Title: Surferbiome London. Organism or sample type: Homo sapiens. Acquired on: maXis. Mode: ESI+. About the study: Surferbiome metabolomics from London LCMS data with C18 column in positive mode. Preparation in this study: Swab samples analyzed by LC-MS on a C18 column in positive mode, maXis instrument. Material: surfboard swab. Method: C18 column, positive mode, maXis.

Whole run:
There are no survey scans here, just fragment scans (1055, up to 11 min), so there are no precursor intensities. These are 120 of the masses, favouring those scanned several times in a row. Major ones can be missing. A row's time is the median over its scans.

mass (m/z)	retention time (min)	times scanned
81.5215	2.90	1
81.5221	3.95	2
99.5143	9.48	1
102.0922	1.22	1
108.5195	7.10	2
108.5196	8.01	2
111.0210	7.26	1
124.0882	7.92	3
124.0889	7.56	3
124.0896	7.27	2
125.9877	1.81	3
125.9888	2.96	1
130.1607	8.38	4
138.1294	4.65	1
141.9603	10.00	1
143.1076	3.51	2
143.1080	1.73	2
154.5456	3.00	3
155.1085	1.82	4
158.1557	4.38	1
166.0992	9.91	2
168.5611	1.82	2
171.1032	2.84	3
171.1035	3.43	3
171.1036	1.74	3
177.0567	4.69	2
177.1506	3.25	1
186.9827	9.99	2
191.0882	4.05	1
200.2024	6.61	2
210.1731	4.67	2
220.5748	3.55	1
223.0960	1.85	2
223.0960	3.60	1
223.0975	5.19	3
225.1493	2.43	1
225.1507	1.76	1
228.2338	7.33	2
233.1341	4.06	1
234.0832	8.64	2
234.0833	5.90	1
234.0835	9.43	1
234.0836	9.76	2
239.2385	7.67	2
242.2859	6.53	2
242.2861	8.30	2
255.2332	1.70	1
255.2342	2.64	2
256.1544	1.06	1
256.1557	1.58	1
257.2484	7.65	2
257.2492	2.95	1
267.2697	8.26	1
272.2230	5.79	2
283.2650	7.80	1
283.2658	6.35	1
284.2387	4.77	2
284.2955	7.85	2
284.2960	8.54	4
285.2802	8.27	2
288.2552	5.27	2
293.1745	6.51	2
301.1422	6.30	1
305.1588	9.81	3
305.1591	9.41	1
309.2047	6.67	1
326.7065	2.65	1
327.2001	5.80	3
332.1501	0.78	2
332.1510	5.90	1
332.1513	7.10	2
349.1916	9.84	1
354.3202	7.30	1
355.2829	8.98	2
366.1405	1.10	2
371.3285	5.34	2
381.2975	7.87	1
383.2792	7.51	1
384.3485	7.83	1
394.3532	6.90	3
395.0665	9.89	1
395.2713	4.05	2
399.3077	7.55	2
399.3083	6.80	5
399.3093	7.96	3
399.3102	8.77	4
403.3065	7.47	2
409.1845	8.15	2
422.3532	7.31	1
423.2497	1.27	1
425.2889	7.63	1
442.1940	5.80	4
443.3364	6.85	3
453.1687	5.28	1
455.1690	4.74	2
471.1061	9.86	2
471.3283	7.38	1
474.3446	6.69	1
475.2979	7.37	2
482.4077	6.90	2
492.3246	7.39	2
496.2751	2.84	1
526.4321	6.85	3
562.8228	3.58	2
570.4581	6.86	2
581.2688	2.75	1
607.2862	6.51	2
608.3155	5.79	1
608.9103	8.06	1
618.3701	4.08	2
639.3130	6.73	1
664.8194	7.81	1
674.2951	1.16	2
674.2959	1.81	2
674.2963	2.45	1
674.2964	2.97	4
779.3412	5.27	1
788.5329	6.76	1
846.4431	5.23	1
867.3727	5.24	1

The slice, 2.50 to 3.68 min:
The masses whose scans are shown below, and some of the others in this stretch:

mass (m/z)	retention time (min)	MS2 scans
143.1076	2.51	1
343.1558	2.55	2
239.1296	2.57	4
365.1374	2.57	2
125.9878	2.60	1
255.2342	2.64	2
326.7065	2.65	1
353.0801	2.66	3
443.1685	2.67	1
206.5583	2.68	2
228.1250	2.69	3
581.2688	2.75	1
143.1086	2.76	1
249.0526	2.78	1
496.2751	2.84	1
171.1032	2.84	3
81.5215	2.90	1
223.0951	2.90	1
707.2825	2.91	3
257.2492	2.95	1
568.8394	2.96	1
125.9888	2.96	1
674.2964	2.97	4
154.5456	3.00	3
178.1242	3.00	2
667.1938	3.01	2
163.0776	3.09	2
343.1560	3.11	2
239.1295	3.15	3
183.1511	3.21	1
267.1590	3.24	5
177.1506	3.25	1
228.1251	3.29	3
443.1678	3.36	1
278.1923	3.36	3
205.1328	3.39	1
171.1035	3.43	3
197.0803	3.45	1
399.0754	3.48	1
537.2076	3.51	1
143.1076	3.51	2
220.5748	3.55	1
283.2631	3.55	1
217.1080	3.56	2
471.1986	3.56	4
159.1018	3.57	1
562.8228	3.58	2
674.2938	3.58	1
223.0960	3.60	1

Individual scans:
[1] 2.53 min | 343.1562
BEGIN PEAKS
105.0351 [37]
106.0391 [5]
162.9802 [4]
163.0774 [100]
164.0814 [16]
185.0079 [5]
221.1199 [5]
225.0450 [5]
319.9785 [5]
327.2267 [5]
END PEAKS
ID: Ion formula C20H23O5+; adduct and structure open. A better scan would help confirm this. Much of the strong signal is not assigned to this ion.

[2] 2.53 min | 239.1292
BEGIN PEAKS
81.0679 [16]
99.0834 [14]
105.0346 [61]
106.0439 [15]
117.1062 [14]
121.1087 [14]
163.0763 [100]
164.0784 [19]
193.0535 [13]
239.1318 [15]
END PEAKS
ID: Ion formula probably C13H19O4+. A better scan would help confirm this.

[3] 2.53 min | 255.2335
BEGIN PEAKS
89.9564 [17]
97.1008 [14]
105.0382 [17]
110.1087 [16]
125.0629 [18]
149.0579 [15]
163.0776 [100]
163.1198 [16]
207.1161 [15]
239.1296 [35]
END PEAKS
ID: No formula scored well. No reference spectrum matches.

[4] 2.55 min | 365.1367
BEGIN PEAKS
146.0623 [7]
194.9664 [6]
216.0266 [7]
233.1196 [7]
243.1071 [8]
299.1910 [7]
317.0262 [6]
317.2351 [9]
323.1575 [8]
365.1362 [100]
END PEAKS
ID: Ion formula C20H22NaO5+; adduct and structure open. This ion alone may not settle the call.

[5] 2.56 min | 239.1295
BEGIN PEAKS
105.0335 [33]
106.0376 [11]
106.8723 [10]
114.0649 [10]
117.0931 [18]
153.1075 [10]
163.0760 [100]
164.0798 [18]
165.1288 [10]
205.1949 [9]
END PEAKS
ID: Ion formula probably C13H19O4+. A better scan would help confirm this.

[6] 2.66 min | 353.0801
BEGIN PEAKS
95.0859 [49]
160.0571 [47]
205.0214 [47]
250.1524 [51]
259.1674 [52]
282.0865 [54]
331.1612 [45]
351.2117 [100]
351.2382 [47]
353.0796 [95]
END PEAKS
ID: Low-mass fragments fit 95.0859 C7H11+. No formula scored well. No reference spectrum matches.

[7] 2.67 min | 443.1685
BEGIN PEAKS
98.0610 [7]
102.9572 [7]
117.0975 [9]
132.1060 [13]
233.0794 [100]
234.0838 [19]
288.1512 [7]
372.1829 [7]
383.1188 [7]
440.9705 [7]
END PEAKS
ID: Ion formula probably C22H28NaO8+. Confidence 0.88.
Peaks:
- 233.0794 C13H13O4+

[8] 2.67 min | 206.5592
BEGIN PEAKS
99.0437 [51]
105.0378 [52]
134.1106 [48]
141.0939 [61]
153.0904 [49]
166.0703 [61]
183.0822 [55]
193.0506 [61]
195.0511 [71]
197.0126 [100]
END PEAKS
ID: No formula scored well. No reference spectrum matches.

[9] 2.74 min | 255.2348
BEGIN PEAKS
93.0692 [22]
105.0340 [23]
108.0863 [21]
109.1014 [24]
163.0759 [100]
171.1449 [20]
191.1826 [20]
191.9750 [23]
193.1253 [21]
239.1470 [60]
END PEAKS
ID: No formula scored well. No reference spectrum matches.

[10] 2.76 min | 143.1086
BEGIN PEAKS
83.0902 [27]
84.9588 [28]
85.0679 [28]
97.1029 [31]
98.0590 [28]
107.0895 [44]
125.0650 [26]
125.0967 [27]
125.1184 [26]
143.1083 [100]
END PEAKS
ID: Neutral losses: H2O to 125.0967, CH2O2 to 97.1029. No formula scored well. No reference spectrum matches.

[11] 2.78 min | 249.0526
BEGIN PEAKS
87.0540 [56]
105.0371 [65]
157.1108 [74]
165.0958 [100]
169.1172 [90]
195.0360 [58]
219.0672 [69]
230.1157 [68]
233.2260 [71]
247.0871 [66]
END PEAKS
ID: Ion formula probably C14H10NaO3+. Much of the strong signal is not assigned to this ion.

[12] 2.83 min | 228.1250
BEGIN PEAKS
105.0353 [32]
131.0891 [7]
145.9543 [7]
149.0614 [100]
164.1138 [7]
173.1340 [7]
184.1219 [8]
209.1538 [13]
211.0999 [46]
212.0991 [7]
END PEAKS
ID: No formula scored well. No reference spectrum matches.

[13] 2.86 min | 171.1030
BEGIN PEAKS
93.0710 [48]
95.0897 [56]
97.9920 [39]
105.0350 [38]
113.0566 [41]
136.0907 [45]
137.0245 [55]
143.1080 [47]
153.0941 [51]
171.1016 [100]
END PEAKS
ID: Ion formula probably C9H15O3+. A better scan would help confirm this.

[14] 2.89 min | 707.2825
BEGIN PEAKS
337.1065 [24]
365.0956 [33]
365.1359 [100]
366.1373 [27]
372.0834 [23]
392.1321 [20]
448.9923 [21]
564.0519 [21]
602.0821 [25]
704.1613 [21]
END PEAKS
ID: Ion formula probably C40H44NaO10+. This ion alone may not settle the call.

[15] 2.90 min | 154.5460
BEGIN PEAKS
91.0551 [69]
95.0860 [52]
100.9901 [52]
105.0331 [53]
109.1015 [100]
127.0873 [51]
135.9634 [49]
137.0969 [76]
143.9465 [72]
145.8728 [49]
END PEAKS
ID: No formula scored well. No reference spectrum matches.

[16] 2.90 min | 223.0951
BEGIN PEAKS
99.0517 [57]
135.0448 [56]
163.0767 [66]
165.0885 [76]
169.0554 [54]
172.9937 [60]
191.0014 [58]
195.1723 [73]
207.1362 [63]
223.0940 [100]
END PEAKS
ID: Ion formula probably C10H16NaO4+. This ion alone may not settle the call.

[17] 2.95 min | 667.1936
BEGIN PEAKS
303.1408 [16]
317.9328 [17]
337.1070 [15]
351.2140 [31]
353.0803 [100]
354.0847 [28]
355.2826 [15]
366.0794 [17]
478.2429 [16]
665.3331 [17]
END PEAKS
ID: Ranked ion formulas (unconfirmed): C24H35N4O18+ 0.14. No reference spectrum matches.

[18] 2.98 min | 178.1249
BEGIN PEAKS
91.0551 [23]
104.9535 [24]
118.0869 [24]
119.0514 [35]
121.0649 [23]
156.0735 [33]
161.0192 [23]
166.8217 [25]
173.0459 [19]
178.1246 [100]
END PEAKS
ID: Neutral losses: C3H9N to 119.0514. No formula scored well. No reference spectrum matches.

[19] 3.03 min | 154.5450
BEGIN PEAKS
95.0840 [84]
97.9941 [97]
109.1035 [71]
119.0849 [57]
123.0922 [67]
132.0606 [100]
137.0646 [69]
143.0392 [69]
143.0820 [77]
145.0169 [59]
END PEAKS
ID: No formula scored well. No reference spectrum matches.

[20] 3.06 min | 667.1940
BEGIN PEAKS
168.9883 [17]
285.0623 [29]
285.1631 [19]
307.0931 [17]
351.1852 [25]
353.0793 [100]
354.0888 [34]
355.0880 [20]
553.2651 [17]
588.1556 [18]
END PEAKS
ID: Ranked ion formulas (unconfirmed): C24H35N4O18+ 0.11. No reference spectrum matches.

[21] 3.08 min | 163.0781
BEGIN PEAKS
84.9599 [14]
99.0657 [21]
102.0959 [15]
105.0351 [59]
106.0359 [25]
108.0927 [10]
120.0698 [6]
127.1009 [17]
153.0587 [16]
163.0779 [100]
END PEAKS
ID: Neutral losses: HCl to 127.1009. No formula scored well. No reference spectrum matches.

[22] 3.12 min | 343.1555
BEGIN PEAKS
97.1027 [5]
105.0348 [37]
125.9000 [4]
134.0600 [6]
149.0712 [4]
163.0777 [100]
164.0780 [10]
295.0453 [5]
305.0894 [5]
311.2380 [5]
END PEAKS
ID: Ion formula C20H23O5+; adduct and structure open. A better scan would help confirm this. Much of the strong signal is not assigned to this ion.

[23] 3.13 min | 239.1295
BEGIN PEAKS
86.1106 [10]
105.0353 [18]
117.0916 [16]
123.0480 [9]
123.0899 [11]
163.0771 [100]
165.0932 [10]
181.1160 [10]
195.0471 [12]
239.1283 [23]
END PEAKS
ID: Ion formula probably C13H19O4+. A better scan would help confirm this. Much of the strong signal is not assigned to this ion.

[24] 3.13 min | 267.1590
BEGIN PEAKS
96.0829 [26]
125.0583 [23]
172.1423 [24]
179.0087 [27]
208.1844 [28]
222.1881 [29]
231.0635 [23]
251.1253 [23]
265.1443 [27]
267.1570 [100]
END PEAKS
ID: Ion formula probably C15H23O4+. A better scan would help confirm this. Much of the strong signal is not assigned to this ion.

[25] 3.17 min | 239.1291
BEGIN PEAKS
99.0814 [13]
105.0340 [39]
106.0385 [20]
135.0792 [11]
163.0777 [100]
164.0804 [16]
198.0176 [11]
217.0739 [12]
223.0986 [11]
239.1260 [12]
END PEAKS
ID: Ion formula probably C13H19O4+. A better scan would help confirm this. Much of the strong signal is not assigned to this ion.

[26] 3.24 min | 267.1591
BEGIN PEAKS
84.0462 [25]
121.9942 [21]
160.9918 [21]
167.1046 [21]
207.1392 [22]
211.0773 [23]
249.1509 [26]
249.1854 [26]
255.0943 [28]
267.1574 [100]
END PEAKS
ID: Ion formula probably C15H23O4+.

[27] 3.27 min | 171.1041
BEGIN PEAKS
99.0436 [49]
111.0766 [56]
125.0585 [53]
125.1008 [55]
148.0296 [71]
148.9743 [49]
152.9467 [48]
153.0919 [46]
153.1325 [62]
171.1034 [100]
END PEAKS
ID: Neutral losses: H2O to 153.0919. No formula scored well. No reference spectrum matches.

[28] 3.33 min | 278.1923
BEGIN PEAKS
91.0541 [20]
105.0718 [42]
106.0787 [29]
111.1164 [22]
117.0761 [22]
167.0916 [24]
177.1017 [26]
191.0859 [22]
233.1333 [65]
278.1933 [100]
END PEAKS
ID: Neutral losses: C2H7N to 233.1333. Low-mass fragments fit 111.1164 C8H15+, 91.0541 C7H7+. No formula scored well. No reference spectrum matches.

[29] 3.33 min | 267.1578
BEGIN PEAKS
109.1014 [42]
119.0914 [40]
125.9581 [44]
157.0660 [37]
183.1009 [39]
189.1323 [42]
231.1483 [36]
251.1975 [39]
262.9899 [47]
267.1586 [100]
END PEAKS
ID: Ion formula probably C15H23O4+. A better scan would help confirm this. Much of the strong signal is not assigned to this ion.

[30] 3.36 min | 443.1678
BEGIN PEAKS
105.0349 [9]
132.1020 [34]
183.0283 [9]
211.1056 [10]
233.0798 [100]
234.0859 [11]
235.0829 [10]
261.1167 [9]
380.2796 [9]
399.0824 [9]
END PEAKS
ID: Ion formula probably C22H28NaO8+. Confidence 0.70.
Peaks:
- 233.0798 C13H13O4+
- 183.0283 C8H7O5+

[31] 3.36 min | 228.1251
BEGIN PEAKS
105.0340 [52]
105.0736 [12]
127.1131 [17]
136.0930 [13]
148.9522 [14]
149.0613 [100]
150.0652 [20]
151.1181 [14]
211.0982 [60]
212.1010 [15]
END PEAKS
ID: Neutral losses: NH3 to 211.0982. No formula scored well. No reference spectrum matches.

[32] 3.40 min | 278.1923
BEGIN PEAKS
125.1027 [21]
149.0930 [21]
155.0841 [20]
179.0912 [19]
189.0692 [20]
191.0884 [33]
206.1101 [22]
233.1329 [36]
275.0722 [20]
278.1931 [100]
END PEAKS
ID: Neutral losses: C2H7N to 233.1329. No formula scored well. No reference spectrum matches.

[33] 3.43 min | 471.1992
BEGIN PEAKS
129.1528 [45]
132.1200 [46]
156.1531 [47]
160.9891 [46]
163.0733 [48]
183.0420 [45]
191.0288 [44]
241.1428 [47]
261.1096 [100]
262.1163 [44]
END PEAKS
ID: Ion formula probably C24H32NaO8+. A better scan would help confirm this. Much of the strong signal is not assigned to this ion.

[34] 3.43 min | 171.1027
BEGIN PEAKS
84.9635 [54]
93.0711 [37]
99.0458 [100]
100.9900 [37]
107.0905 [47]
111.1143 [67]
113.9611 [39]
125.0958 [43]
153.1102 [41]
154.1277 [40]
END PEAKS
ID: Ion formula probably C9H15O3+. May be an in-source fragment. Much of the strong signal is not assigned to this ion.

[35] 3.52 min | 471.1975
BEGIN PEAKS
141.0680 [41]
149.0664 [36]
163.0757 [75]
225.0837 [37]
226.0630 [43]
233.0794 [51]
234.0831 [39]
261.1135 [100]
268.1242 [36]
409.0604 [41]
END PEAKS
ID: Ion formula probably C24H32NaO8+. A better scan would help confirm this. Much of the strong signal is not assigned to this ion.

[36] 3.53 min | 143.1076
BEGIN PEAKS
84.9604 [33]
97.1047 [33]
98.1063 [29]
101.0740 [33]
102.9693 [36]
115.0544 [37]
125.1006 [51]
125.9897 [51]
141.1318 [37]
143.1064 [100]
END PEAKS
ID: Ion formula probably C8H15O2+. A better scan would help confirm this.

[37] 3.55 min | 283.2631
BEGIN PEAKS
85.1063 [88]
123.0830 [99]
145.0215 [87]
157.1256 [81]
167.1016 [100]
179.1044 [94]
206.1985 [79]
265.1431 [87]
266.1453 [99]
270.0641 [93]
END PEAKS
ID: Ion formula probably C18H35O2+. Much of the strong signal is not assigned to this ion.

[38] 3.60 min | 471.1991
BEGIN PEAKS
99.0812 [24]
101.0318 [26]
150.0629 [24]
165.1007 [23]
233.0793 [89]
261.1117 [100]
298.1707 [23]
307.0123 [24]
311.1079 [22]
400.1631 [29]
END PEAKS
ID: Ion formula probably C24H32NaO8+.

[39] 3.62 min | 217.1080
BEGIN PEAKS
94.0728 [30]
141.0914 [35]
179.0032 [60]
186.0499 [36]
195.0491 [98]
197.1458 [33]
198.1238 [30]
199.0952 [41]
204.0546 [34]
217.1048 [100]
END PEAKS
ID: Low-mass fragments fit 141.0914 C8H13O2+. No formula scored well. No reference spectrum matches.

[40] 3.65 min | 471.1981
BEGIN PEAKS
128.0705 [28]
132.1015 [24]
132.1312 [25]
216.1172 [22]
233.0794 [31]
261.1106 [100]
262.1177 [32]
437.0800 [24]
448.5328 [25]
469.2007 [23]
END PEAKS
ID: Ion formula probably C24H32NaO8+. A better scan would help confirm this. Much of the strong signal is not assigned to this ion.

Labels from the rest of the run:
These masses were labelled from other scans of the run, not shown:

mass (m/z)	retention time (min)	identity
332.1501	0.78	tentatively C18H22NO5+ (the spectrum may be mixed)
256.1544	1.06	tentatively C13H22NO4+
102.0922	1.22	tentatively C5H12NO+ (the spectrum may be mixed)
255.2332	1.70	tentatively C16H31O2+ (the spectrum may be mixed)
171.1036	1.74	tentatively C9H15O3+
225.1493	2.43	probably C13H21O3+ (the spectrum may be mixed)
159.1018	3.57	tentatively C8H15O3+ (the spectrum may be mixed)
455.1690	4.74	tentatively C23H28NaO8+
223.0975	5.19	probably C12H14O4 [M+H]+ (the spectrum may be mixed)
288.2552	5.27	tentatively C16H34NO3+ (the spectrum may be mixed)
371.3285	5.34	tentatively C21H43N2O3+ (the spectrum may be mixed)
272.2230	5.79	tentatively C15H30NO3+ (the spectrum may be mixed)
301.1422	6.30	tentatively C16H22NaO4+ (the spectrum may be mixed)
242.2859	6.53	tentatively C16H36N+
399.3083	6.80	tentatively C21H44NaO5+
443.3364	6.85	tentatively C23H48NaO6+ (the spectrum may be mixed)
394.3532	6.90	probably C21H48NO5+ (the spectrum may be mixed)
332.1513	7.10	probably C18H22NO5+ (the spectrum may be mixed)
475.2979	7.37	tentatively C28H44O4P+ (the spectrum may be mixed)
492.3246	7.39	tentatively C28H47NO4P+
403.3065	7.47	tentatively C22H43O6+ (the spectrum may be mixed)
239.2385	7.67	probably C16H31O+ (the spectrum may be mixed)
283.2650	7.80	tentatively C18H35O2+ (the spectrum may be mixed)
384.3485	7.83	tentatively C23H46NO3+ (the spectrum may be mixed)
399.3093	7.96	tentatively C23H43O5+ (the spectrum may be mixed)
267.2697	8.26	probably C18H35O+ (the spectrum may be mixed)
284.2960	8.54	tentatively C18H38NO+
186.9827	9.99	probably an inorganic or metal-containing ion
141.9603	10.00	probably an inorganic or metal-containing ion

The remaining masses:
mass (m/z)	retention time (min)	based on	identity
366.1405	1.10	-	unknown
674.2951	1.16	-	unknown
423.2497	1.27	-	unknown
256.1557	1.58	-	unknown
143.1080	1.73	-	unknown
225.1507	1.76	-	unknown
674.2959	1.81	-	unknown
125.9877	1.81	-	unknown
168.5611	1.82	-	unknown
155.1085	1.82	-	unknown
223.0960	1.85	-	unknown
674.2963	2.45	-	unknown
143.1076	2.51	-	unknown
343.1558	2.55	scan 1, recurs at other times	probably C20H23O5+ (the spectrum may be mixed) (perhaps background, or a peak's tail)
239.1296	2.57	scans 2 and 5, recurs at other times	tentatively C13H19O4+ (perhaps background, or a peak's tail)
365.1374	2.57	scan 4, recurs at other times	probably C20H22NaO5+ (perhaps background, or a peak's tail)
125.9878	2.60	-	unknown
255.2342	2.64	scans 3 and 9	unknown
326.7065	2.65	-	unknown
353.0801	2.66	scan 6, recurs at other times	unknown (perhaps background, or a peak's tail)
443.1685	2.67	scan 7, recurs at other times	tentatively C22H28NaO8+ (perhaps background, or a peak's tail)
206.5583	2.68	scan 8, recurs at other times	unknown (perhaps background, or a peak's tail)
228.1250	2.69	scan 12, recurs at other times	unknown (perhaps background, or a peak's tail)
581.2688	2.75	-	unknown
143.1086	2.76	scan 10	unknown
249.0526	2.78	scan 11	tentatively C14H10NaO3+ (the spectrum may be mixed)
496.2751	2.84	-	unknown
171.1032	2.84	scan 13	tentatively C9H15O3+
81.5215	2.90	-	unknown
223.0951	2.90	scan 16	tentatively C10H16NaO4+
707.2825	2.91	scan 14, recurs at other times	tentatively C40H44NaO10+ (perhaps background, or a peak's tail)
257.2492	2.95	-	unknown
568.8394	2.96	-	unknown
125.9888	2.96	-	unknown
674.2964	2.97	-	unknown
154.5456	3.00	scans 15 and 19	unknown
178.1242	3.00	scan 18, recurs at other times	unknown (perhaps background, or a peak's tail)
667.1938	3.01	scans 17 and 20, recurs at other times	unknown (perhaps background, or a peak's tail)
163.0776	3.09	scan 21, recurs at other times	unknown (perhaps background, or a peak's tail)
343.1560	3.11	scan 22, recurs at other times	probably C20H23O5+ (the spectrum may be mixed) (perhaps background, or a peak's tail)
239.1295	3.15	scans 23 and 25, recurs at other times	tentatively C13H19O4+ (the spectrum may be mixed) (perhaps background, or a peak's tail)
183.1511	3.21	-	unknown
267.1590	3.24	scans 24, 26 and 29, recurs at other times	tentatively C15H23O4+ (the spectrum may be mixed) (perhaps background, or a peak's tail)
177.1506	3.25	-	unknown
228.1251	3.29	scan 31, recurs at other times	unknown (perhaps background, or a peak's tail)
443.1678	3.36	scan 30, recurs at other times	tentatively C22H28NaO8+ (perhaps background, or a peak's tail)
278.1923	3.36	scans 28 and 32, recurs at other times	unknown (perhaps background, or a peak's tail)
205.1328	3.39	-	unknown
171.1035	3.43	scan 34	tentatively C9H15O3+ (the spectrum may be mixed)
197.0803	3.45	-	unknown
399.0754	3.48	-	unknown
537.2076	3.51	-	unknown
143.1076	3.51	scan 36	tentatively C8H15O2+
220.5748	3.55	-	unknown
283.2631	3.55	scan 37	tentatively C18H35O2+ (the spectrum may be mixed)
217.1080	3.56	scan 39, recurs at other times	unknown (perhaps background, or a peak's tail)
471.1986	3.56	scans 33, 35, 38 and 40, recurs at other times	tentatively C24H32NaO8+ (the spectrum may be mixed) (perhaps background, or a peak's tail)
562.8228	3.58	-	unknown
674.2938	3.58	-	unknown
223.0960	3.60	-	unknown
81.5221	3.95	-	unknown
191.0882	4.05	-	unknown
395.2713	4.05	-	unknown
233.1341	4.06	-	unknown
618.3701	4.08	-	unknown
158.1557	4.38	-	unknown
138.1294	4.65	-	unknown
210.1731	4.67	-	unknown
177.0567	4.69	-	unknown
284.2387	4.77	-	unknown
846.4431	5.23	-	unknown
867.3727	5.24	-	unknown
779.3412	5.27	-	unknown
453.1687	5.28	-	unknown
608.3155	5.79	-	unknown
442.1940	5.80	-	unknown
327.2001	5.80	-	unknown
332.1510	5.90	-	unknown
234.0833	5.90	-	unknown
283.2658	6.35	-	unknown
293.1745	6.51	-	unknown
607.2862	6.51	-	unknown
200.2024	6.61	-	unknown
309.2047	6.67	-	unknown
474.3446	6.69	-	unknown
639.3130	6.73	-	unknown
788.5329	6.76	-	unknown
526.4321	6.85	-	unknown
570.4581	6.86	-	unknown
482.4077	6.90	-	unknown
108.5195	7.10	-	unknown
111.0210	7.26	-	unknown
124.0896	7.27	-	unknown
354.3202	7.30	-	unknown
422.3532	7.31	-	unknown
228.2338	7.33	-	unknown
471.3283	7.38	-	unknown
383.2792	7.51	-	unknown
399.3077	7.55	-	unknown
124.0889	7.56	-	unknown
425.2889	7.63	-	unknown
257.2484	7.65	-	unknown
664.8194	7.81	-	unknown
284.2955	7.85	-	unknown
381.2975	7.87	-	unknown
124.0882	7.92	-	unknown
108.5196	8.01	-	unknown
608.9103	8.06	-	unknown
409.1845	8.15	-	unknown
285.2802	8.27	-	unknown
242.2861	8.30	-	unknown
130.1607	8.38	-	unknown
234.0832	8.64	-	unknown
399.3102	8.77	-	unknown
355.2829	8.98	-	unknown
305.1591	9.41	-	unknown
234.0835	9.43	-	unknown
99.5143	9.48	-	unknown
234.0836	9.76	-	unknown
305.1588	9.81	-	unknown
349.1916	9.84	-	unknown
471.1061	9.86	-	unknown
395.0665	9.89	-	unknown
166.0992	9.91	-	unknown